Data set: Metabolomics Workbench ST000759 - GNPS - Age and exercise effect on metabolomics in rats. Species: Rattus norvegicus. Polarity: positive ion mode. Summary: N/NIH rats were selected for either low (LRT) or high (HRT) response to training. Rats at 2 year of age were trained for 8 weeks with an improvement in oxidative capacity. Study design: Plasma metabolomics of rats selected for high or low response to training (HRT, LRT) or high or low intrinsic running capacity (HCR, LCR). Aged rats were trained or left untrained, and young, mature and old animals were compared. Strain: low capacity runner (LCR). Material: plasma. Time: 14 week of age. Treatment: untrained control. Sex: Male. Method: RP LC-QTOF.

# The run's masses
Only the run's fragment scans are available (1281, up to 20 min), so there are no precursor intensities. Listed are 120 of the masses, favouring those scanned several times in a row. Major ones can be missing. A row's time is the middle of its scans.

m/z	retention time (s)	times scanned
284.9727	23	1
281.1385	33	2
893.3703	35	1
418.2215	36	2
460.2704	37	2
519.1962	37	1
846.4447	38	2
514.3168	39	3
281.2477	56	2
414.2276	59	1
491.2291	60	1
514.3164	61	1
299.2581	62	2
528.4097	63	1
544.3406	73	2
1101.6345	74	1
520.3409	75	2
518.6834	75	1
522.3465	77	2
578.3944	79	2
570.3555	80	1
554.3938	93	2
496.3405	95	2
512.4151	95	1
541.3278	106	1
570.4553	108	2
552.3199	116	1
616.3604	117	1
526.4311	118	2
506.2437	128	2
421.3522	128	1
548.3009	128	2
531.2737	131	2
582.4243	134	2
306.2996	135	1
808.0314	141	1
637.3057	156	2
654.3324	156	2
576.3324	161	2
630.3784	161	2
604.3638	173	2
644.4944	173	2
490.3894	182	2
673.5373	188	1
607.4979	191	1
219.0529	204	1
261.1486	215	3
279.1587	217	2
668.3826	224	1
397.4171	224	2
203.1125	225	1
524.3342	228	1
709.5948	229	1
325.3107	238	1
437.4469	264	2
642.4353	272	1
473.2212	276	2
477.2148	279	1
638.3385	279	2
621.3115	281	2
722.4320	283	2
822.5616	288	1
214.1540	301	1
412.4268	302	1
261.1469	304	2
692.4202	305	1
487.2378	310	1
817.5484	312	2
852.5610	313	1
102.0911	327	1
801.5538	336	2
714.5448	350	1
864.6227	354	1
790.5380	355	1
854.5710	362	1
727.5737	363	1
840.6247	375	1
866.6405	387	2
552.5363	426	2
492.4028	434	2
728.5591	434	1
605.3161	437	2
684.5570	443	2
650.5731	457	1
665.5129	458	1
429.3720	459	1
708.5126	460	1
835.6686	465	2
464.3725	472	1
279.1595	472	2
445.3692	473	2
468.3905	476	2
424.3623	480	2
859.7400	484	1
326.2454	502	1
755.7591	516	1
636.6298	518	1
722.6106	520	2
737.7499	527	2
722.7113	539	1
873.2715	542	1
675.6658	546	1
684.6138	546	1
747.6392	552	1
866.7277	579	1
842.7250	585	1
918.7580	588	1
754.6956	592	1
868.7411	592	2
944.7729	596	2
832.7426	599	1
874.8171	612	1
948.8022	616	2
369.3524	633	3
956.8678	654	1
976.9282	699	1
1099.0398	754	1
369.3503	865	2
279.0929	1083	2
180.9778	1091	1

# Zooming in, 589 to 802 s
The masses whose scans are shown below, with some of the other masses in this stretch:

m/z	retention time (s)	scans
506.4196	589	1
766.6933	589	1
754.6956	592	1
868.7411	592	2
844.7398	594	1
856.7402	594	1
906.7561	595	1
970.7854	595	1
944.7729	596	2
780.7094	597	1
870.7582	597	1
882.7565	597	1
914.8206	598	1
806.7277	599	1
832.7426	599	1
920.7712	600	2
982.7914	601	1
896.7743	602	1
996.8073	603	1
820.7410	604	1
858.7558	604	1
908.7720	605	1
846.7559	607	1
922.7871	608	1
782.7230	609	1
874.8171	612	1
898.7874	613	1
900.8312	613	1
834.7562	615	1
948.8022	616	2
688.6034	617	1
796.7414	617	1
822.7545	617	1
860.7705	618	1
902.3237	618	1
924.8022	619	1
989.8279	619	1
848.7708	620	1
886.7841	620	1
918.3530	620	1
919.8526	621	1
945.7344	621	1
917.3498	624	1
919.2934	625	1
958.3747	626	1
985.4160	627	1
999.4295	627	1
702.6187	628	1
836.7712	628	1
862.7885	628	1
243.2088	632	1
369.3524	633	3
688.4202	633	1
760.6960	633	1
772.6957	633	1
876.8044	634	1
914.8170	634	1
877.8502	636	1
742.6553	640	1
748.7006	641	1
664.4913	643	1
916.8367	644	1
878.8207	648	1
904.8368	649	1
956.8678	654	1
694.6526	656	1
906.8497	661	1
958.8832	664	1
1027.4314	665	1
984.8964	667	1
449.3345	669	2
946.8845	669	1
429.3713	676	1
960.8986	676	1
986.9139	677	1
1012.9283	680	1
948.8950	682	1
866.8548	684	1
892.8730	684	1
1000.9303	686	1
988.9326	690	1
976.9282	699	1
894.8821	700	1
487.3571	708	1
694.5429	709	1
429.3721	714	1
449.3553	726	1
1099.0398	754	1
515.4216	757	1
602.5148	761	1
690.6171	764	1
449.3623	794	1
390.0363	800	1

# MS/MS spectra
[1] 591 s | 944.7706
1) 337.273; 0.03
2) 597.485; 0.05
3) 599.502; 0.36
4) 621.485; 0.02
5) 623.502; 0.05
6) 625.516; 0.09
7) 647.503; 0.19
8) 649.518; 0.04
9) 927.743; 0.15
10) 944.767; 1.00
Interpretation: Level 3: TG 58:10 | C61H98O6 | [M+NH4]+.
Peak assignments: 337.273 = C21H37O3+; 597.485 = C39H65O4+; 599.502 = C39H67O4+; 621.485 = C41H65O4+; 623.502 = C41H67O4+; 625.516 = C41H69O4+; 647.503 = C43H67O4+; 649.518 = C43H69O4+; 927.743 = C61H99O6+; 944.767 = C61H102NO6+ precursor

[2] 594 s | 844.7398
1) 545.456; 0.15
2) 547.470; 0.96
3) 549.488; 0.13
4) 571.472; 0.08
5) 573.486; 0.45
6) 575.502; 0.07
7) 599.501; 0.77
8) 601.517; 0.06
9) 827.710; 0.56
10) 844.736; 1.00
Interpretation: triacylglycerol; TG 50:4; C53H94O6; [M+NH4]+.
Peak assignments: 545.456 = C35H61O4+; 547.470 = C35H63O4+; 549.488 = C35H65O4+; 571.472 = C37H63O4+; 573.486 = C37H65O4+; 575.502 = C37H67O4+; 599.501 = C39H67O4+; 601.517 = C39H69O4+; 827.710 = C53H95O6+; 844.736 = C53H98NO6+ precursor

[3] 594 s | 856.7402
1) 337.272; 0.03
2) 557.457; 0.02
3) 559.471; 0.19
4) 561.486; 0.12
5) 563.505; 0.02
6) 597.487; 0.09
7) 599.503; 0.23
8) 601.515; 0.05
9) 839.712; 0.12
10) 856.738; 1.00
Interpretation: Lipid: TG 51:5 (C54H94O6, [M+NH4]+).
Peak assignments: 337.272 = C21H37O3+; 557.457 = C36H61O4+; 559.471 = C36H63O4+; 561.486 = C36H65O4+; 563.505 = C36H67O4+; 597.487 = C39H65O4+; 599.503 = C39H67O4+; 601.515 = C39H69O4+; 839.712 = C54H95O6+; 856.738 = C54H98NO6+ precursor

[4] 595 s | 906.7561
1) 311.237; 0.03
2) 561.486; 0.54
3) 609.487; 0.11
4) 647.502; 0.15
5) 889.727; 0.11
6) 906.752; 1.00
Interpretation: Level 3: TG 55:8 | C58H96O6 | [M+NH4]+.
Peak assignments: 311.237 = C22H31O+; 561.486 = C36H65O4+; 609.487 = C40H65O4+; 647.502 = C43H67O4+; 889.727 = C58H97O6+; 906.752 = C58H100NO6+ precursor

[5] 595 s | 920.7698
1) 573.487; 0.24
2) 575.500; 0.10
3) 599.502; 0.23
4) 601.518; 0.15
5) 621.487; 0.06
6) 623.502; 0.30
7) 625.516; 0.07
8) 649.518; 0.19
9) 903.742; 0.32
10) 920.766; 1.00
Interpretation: [M+NH4]+ of TG 56:8, C59H98O6 (rule-based lipid annotation). Only the total of carbons and double bonds is known.
Peak assignments: 573.487 = C37H65O4+; 575.500 = C37H67O4+; 599.502 = C39H67O4+; 601.518 = C39H69O4+; 621.487 = C41H65O4+; 623.502 = C41H67O4+; 625.516 = C41H69O4+; 649.518 = C43H69O4+; 903.742 = C59H99O6+; 920.766 = C59H102NO6+ precursor

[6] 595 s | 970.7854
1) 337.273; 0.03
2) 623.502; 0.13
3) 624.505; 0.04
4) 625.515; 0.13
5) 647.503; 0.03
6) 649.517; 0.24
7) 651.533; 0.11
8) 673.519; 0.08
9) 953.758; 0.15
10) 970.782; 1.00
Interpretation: triacylglycerol; TG 60:11; C63H100O6; [M+NH4]+.
Peak assignments: 337.273 = C21H37O3+; 623.502 = C41H67O4+; 625.515 = C41H69O4+; 647.503 = C43H67O4+; 649.517 = C43H69O4+; 651.533 = C43H71O4+; 673.519 = C45H69O4+; 953.758 = C63H101O6+; 970.782 = C63H104NO6+ precursor

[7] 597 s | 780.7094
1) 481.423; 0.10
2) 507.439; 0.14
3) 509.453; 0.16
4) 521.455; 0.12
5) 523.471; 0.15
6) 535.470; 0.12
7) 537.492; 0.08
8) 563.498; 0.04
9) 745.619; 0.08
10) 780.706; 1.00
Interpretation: Level 3: TG 45:1 | C48H90O6 | [M+NH4]+.
Peak assignments: 481.423 = C30H57O4+; 507.439 = C32H59O4+; 509.453 = C32H61O4+; 521.455 = C33H61O4+; 523.471 = C33H63O4+; 535.470 = C34H63O4+; 537.492 = C34H65O4+; 780.706 = C48H94NO6+ precursor

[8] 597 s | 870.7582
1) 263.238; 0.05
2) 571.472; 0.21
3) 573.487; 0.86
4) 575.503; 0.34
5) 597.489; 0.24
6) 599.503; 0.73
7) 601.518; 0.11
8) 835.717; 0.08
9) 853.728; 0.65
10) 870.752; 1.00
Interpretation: [M+NH4]+ of TG 52:5, C55H96O6 (rule-based lipid annotation).
Peak assignments: 263.238 = C18H31O+; 571.472 = C37H63O4+; 573.487 = C37H65O4+; 575.503 = C37H67O4+; 597.489 = C39H65O4+; 599.503 = C39H67O4+; 601.518 = C39H69O4+; 835.717 = C55H95O5+; 853.728 = C55H97O6+; 870.752 = C55H100NO6+ precursor

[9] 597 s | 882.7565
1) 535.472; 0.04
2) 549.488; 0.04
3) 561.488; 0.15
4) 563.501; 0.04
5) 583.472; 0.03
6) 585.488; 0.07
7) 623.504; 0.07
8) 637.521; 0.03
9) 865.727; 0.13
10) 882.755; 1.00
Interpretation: Lipid: TG 53:6 (C56H96O6, [M+NH4]+).
Peak assignments: 535.472 = C34H63O4+; 549.488 = C35H65O4+; 561.488 = C36H65O4+; 563.501 = C36H67O4+; 583.472 = C38H63O4+; 585.488 = C38H65O4+; 623.504 = C41H67O4+; 637.521 = C42H69O4+; 865.727 = C56H97O6+; 882.755 = C56H100NO6+ precursor

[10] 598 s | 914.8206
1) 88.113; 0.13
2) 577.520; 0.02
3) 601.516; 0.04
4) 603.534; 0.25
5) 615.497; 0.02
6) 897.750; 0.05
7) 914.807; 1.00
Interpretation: Ion formula C58H108NO6+; adduct and structure open. (p = 0.99). Class: Glycerolipids.
Peak assignments: 577.520 = C37H69O4+; 601.516 = C39H69O4+; 603.534 = C39H71O4+; 615.497 = C39H67O5+

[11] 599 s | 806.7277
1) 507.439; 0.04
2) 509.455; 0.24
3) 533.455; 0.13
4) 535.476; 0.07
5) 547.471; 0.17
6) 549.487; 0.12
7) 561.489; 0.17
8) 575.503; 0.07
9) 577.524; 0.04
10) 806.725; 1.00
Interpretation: triacylglycerol; TG 47:2; C50H92O6; [M+NH4]+. Only the total of carbons and double bonds is known.
Peak assignments: 507.439 = C32H59O4+; 509.455 = C32H61O4+; 533.455 = C34H61O4+; 535.476 = C34H63O4+; 547.471 = C35H63O4+; 549.487 = C35H65O4+; 561.489 = C36H65O4+; 575.503 = C37H67O4+; 806.725 = C50H96NO6+ precursor

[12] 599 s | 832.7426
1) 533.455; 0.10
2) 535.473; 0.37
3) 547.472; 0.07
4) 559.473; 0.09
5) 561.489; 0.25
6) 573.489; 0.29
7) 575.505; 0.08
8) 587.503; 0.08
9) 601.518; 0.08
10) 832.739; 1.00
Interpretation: Level 3: TG 49:3 | C52H94O6 | [M+NH4]+.
Peak assignments: 533.455 = C34H61O4+; 535.473 = C34H63O4+; 547.472 = C35H63O4+; 559.473 = C36H63O4+; 561.489 = C36H65O4+; 573.489 = C37H65O4+; 575.505 = C37H67O4+; 587.503 = C38H67O4+; 601.518 = C39H69O4+; 832.739 = C52H98NO6+ precursor

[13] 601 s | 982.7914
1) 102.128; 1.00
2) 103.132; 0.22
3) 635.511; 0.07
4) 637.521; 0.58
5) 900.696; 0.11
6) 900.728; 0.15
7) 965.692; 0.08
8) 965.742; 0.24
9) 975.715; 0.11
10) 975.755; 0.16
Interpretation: Best ion formula, uncertain: C64H104NO6+. (p = 0.73).
Peak assignments: 637.521 = C42H69O4+; 900.696 = C62H92O4+•; 900.728 = C62H94NO3+

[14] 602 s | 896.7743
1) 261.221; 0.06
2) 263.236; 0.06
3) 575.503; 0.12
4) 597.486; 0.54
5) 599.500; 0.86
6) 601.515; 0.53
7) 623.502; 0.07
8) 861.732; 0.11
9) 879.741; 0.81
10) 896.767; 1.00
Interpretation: [M+NH4]+ of TG 54:6, C57H98O6 (rule-based lipid annotation). Sum composition; the individual chains are not resolved.
Peak assignments: 261.221 = C18H29O+; 263.236 = C18H31O+; 575.503 = C37H67O4+; 597.486 = C39H65O4+; 599.500 = C39H67O4+; 601.515 = C39H69O4+; 623.502 = C41H67O4+; 861.732 = C57H97O5+; 879.741 = C57H99O6+; 896.767 = C57H102NO6+ precursor

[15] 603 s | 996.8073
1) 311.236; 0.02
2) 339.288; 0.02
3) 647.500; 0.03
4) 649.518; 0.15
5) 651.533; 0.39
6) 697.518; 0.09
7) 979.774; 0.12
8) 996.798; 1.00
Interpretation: [M+NH4]+ of TG 62:12, C65H102O6 (rule-based lipid annotation). Sum composition; the individual chains are not resolved.
Peak assignments: 311.236 = C22H31O+; 339.288 = C21H39O3+; 647.500 = C43H67O4+; 649.518 = C43H69O4+; 651.533 = C43H71O4+; 697.518 = C47H69O4+; 979.774 = C65H103O6+; 996.798 = C65H106NO6+ precursor

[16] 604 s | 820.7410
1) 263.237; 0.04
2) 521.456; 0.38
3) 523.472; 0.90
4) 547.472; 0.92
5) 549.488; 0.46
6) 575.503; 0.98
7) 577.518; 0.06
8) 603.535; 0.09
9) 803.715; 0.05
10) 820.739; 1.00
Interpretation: Lipid: TG 48:2 (C51H94O6, [M+NH4]+).
Peak assignments: 263.237 = C18H31O+; 521.456 = C33H61O4+; 523.472 = C33H63O4+; 547.472 = C35H63O4+; 549.488 = C35H65O4+; 575.503 = C37H67O4+; 577.518 = C37H69O4+; 603.535 = C39H71O4+; 803.715 = C51H95O6+; 820.739 = C51H98NO6+ precursor

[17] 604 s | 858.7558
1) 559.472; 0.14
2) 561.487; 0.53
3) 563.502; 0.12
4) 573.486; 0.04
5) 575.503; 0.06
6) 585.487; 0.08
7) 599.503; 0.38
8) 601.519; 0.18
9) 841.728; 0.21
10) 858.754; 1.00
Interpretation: [M+NH4]+ of TG 51:4, C54H96O6 (rule-based lipid annotation). Sum composition; the individual chains are not resolved.
Peak assignments: 559.472 = C36H63O4+; 561.487 = C36H65O4+; 563.502 = C36H67O4+; 573.486 = C37H65O4+; 575.503 = C37H67O4+; 585.487 = C38H65O4+; 599.503 = C39H67O4+; 601.519 = C39H69O4+; 841.728 = C54H97O6+; 858.754 = C54H100NO6+ precursor

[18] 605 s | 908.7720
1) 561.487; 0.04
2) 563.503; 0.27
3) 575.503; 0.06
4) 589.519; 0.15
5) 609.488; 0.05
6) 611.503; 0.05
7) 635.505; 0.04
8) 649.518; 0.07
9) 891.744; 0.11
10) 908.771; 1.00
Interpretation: Lipid: TG 55:7 (C58H98O6, [M+NH4]+).
Peak assignments: 561.487 = C36H65O4+; 563.503 = C36H67O4+; 575.503 = C37H67O4+; 589.519 = C38H69O4+; 609.488 = C40H65O4+; 611.503 = C40H67O4+; 635.505 = C42H67O4+; 649.518 = C43H69O4+; 891.744 = C58H99O6+; 908.771 = C58H102NO6+ precursor

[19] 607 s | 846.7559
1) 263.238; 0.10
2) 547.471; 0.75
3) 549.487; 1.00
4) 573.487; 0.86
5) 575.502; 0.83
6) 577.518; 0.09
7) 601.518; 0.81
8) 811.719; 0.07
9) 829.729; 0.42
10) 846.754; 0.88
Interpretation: Level 3: TG 50:3 | C53H96O6 | [M+NH4]+.
Peak assignments: 263.238 = C18H31O+; 547.471 = C35H63O4+; 549.487 = C35H65O4+; 573.487 = C37H65O4+; 575.502 = C37H67O4+; 577.518 = C37H69O4+; 601.518 = C39H69O4+; 811.719 = C53H95O5+; 829.729 = C53H97O6+; 846.754 = C53H100NO6+ precursor

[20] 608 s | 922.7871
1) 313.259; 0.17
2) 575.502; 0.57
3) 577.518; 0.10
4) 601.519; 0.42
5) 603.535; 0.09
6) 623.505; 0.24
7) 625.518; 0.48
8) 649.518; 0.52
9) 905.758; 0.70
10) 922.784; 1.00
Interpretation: [M+NH4]+ of TG 56:7, C59H100O6 (rule-based lipid annotation).
Peak assignments: 575.502 = C37H67O4+; 577.518 = C37H69O4+; 601.519 = C39H69O4+; 603.535 = C39H71O4+; 623.505 = C41H67O4+; 625.518 = C41H69O4+; 649.518 = C43H69O4+; 905.758 = C59H101O6+; 922.784 = C59H104NO6+ precursor

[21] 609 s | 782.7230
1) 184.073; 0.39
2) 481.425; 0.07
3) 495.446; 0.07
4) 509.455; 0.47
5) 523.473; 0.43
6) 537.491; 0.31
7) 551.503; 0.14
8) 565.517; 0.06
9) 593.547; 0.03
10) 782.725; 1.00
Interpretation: [M+NH4]+ of TG 45:0, C48H92O6 (rule-based lipid annotation).
Peak assignments: 481.425 = C30H57O4+; 509.455 = C32H61O4+; 523.473 = C33H63O4+; 537.491 = C34H65O4+; 551.503 = C35H67O4+; 565.517 = C36H69O4+; 593.547 = C38H73O4+; 782.725 = C48H96NO6+ precursor

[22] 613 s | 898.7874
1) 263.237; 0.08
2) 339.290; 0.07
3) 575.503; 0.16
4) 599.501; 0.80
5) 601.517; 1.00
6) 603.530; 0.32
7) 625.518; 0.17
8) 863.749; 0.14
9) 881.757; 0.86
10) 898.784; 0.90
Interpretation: Lipid: TG 54:5 (C57H100O6, [M+NH4]+). Sum composition; the individual chains are not resolved.
Peak assignments: 263.237 = C18H31O+; 339.290 = C21H39O3+; 575.503 = C37H67O4+; 599.501 = C39H67O4+; 601.517 = C39H69O4+; 625.518 = C41H69O4+; 863.749 = C57H99O5+; 881.757 = C57H101O6+; 898.784 = C57H104NO6+ precursor

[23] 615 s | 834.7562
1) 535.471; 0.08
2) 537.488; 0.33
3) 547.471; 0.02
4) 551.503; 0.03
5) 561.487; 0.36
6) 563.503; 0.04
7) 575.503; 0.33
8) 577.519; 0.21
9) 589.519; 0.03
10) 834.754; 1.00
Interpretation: triacylglycerol; TG 49:2; C52H96O6; [M+NH4]+. Only the total of carbons and double bonds is known.
Peak assignments: 535.471 = C34H63O4+; 537.488 = C34H65O4+; 547.471 = C35H63O4+; 551.503 = C35H67O4+; 561.487 = C36H65O4+; 563.503 = C36H67O4+; 575.503 = C37H67O4+; 577.519 = C37H69O4+; 589.519 = C38H69O4+; 834.754 = C52H100NO6+ precursor

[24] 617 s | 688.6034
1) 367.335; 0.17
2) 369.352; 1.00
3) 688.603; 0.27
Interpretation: CE 20:5, C47H74O2, [M+NH4]+; cholesteryl ester by its class-specific fragments.
Peak assignments: 367.335 = C27H43+; 369.352 = C27H45+; 688.603 = C47H78NO2+ precursor

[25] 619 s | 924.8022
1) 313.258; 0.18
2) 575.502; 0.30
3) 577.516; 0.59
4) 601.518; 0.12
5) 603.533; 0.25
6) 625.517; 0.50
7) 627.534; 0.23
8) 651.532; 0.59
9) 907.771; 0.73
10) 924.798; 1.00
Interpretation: Level 3: TG 56:6 | C59H102O6 | [M+NH4]+.
Peak assignments: 575.502 = C37H67O4+; 577.516 = C37H69O4+; 601.518 = C39H69O4+; 603.533 = C39H71O4+; 625.517 = C41H69O4+; 627.534 = C41H71O4+; 651.532 = C43H71O4+; 907.771 = C59H103O6+; 924.798 = C59H106NO6+ precursor

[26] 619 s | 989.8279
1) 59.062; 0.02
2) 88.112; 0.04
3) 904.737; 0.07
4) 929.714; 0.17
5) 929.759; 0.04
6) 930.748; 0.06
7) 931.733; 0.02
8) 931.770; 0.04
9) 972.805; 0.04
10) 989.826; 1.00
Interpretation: Best ion formula, uncertain: C63H109N2O6+. Another ion of the same compound would help confirm this. (p = 0.65).
Peak assignments: 88.112 = C5H14N+; 904.737 = C58H98NO6+; 929.759 = C61H101O6+; 930.748 = C60H100NO6+; 931.770 = C61H103O6+; 972.805 = C63H106NO6+; 989.826 = C63H109N2O6+ precursor

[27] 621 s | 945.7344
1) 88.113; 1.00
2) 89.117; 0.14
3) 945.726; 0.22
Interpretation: Appears at about the same time as scan 25, and together they fit one molecule, C59H102O6, as [M+NH4]+ there and [M+K]+ here. So this ion is probably C59H102KO6+.

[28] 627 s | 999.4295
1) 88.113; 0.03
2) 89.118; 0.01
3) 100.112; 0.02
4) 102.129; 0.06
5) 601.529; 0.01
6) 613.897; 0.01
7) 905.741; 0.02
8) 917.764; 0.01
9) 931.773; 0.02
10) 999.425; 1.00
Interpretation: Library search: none. Formula: undetermined. Small ions: 102.129 C6H16N+, 100.112 C6H14N+, 88.113 C5H14N+.

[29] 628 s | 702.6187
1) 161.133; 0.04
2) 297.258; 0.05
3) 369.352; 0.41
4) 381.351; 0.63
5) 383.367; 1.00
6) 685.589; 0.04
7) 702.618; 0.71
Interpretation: Tentatively SE 28:1/20:5, CCC=CCC=CCC=CCC=CCC=CCCCC(=O)OC1CCC2(C)C(=CCC3C2CCC2(C)C(C(C)CCC(C)C(C)C)CCC32)C1 or a related isomer (C48H76O2, [M+NH4]+). (p = 0.56). Class: Steroids and steroid derivatives.
Peak assignments: 161.133 = C12H17+; 297.258 = C22H33+; 369.352 = C27H45+; 381.351 = C28H45+; 383.367 = C28H47+; 685.589 = C48H77O2+; 702.618 = C48H80NO2+ precursor

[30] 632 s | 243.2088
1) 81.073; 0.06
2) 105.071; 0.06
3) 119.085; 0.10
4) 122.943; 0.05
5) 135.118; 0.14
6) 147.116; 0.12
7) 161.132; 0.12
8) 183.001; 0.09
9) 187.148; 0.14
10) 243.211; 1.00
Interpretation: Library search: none. Formula: undetermined. Small ions: 119.085 C9H11+.

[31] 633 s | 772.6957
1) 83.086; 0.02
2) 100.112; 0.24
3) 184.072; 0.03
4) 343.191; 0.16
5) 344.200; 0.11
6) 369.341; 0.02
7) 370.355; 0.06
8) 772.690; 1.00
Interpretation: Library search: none. Formula: undetermined. Small ions: 100.112 C6H14N+, 83.086 C6H11+.

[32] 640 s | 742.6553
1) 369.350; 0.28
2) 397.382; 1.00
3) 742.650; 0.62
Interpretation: Likely SE 29:1/22:6, CCC=CCC=CCC=CCC=CCC=CCC=CCCC(=O)OC1CCC2(C)C(=CCC3C2CCC2(C)C(C(C)CCC(CC)C(C)C)CCC32)C1 or a close isomer (C51H80O2, [M+NH4]+). (p = 0.70).
Peak assignments: 369.350 = C27H45+; 397.382 = C29H49+; 742.650 = C51H84NO2+ precursor

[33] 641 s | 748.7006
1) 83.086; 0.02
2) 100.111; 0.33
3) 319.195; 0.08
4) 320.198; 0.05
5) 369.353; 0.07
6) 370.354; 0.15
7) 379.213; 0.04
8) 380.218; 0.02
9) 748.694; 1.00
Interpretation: Best ion formula, uncertain: C51H90NO2+. (p = 0.43).
Peak assignments: 83.086 = C6H11+; 369.353 = C27H45+; 748.694 = C51H90NO2+ precursor

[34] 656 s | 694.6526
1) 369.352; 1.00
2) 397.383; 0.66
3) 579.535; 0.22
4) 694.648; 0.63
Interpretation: Ion formula C47H84NO2+; adduct and structure open. (p = 1.00). Class: Steroids and steroid derivatives.
Peak assignments: 369.352 = C27H45+; 397.383 = C29H49+; 579.535 = C40H69NO+•; 694.648 = C47H84NO2+ precursor

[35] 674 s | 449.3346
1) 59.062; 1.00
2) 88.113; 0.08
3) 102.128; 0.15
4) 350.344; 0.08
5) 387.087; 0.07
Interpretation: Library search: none. Formula: undetermined. Small ions: 102.128 C6H16N+, 88.113 C5H14N+.

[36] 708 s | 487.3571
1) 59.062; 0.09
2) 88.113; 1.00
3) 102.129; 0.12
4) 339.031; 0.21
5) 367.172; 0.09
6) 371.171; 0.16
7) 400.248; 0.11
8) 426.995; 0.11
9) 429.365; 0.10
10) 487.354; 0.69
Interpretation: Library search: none. Formula: undetermined. Small ions: 102.129 C6H16N+, 88.113 C5H14N+.

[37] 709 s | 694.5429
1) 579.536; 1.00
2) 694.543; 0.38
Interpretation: Ion formula C37H77NO8P+; adduct and structure open.

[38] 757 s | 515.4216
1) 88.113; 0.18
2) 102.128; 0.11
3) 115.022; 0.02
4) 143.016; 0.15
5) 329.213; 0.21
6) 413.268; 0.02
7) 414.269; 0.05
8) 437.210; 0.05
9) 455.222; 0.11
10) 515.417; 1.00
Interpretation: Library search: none. Formula: undetermined. Small ions: 102.128 C6H16N+, 88.113 C5H14N+.

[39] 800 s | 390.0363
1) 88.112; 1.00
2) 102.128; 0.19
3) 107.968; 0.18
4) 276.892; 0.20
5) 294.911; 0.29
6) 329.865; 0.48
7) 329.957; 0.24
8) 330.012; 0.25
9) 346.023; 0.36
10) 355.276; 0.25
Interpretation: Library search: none. Formula: undetermined. Small ions: 102.128 C6H16N+, 88.112 C5H14N+.

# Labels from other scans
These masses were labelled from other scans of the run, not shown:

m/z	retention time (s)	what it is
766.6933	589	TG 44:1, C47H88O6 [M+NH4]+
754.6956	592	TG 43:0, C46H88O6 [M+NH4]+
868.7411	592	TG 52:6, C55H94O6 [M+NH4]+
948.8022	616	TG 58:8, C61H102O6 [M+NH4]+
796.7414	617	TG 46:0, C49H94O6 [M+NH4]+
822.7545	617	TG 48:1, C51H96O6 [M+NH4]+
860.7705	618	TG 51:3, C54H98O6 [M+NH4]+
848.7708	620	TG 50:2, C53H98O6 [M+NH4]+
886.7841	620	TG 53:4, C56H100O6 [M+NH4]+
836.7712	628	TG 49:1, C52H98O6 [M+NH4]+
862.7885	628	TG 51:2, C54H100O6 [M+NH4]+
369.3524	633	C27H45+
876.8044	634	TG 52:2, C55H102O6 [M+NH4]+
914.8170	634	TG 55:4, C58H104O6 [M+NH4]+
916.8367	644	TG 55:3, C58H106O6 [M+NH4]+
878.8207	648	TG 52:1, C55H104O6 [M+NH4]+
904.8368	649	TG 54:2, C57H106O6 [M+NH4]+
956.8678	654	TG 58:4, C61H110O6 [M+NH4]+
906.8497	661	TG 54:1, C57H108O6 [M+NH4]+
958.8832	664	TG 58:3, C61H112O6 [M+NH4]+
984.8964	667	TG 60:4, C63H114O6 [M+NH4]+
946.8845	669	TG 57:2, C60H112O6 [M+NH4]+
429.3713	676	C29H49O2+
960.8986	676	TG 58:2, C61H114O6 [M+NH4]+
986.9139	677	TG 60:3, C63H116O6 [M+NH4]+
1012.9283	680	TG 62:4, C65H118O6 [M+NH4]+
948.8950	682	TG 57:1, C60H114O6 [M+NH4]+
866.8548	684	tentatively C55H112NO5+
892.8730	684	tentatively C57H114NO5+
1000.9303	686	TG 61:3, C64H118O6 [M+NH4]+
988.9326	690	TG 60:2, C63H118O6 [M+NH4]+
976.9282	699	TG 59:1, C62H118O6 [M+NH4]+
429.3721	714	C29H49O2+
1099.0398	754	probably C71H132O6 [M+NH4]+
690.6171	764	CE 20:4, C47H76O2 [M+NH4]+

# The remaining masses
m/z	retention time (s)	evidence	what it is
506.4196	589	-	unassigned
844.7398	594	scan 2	TG 50:4, C53H94O6 [M+NH4]+
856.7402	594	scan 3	TG 51:5, C54H94O6 [M+NH4]+
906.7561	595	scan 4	TG 55:8, C58H96O6 [M+NH4]+
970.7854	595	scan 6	TG 60:11, C63H100O6 [M+NH4]+
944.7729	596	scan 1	TG 58:10, C61H98O6 [M+NH4]+
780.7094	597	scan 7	TG 45:1, C48H90O6 [M+NH4]+
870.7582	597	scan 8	TG 52:5, C55H96O6 [M+NH4]+
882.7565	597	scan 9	TG 53:6, C56H96O6 [M+NH4]+
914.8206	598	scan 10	C58H108NO6+
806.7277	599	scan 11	TG 47:2, C50H92O6 [M+NH4]+
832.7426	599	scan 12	TG 49:3, C52H94O6 [M+NH4]+
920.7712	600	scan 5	TG 56:8, C59H98O6 [M+NH4]+
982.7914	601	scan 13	tentatively C64H104NO6+
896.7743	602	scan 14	TG 54:6, C57H98O6 [M+NH4]+
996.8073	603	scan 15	TG 62:12, C65H102O6 [M+NH4]+
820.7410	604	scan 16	TG 48:2, C51H94O6 [M+NH4]+
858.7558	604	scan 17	TG 51:4, C54H96O6 [M+NH4]+
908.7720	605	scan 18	TG 55:7, C58H98O6 [M+NH4]+
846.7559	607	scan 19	TG 50:3, C53H96O6 [M+NH4]+
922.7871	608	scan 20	TG 56:7, C59H100O6 [M+NH4]+
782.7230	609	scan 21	TG 45:0, C48H92O6 [M+NH4]+
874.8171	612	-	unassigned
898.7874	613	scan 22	TG 54:5, C57H100O6 [M+NH4]+
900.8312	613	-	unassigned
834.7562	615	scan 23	TG 49:2, C52H96O6 [M+NH4]+
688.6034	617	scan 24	CE 20:5, C47H74O2 [M+NH4]+
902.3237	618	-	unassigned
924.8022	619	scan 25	TG 56:6, C59H102O6 [M+NH4]+
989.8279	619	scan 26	tentatively C63H109N2O6+
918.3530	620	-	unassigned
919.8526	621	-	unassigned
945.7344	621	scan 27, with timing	probably [M+K]+ of the molecule that gives 924.8022 (TG 56:6)
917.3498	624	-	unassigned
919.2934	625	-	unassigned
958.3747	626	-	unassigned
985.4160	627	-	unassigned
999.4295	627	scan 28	unassigned
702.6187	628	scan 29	tentatively SE 28:1/20:5 or an isomer, C48H76O2 [M+NH4]+
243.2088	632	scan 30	unassigned
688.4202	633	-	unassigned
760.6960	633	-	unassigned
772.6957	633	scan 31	unassigned
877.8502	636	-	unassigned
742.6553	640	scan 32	likely SE 29:1/22:6 or an isomer, C51H80O2 [M+NH4]+
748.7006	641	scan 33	tentatively C51H90NO2+
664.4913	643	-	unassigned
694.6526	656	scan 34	C47H84NO2+
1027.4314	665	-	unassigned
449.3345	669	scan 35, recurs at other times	unassigned (perhaps background, or a peak's tail)
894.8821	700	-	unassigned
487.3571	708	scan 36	unassigned
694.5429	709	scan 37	probably C37H77NO8P+
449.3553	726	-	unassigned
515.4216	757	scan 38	unassigned
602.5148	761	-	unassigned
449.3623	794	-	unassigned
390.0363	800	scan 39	unassigned

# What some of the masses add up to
- At 619 s, 2 masses probably come from one molecule, TG 56:6 (C59H102O6): 924.8022 [M+NH4]+ and 945.7344 [M+K]+.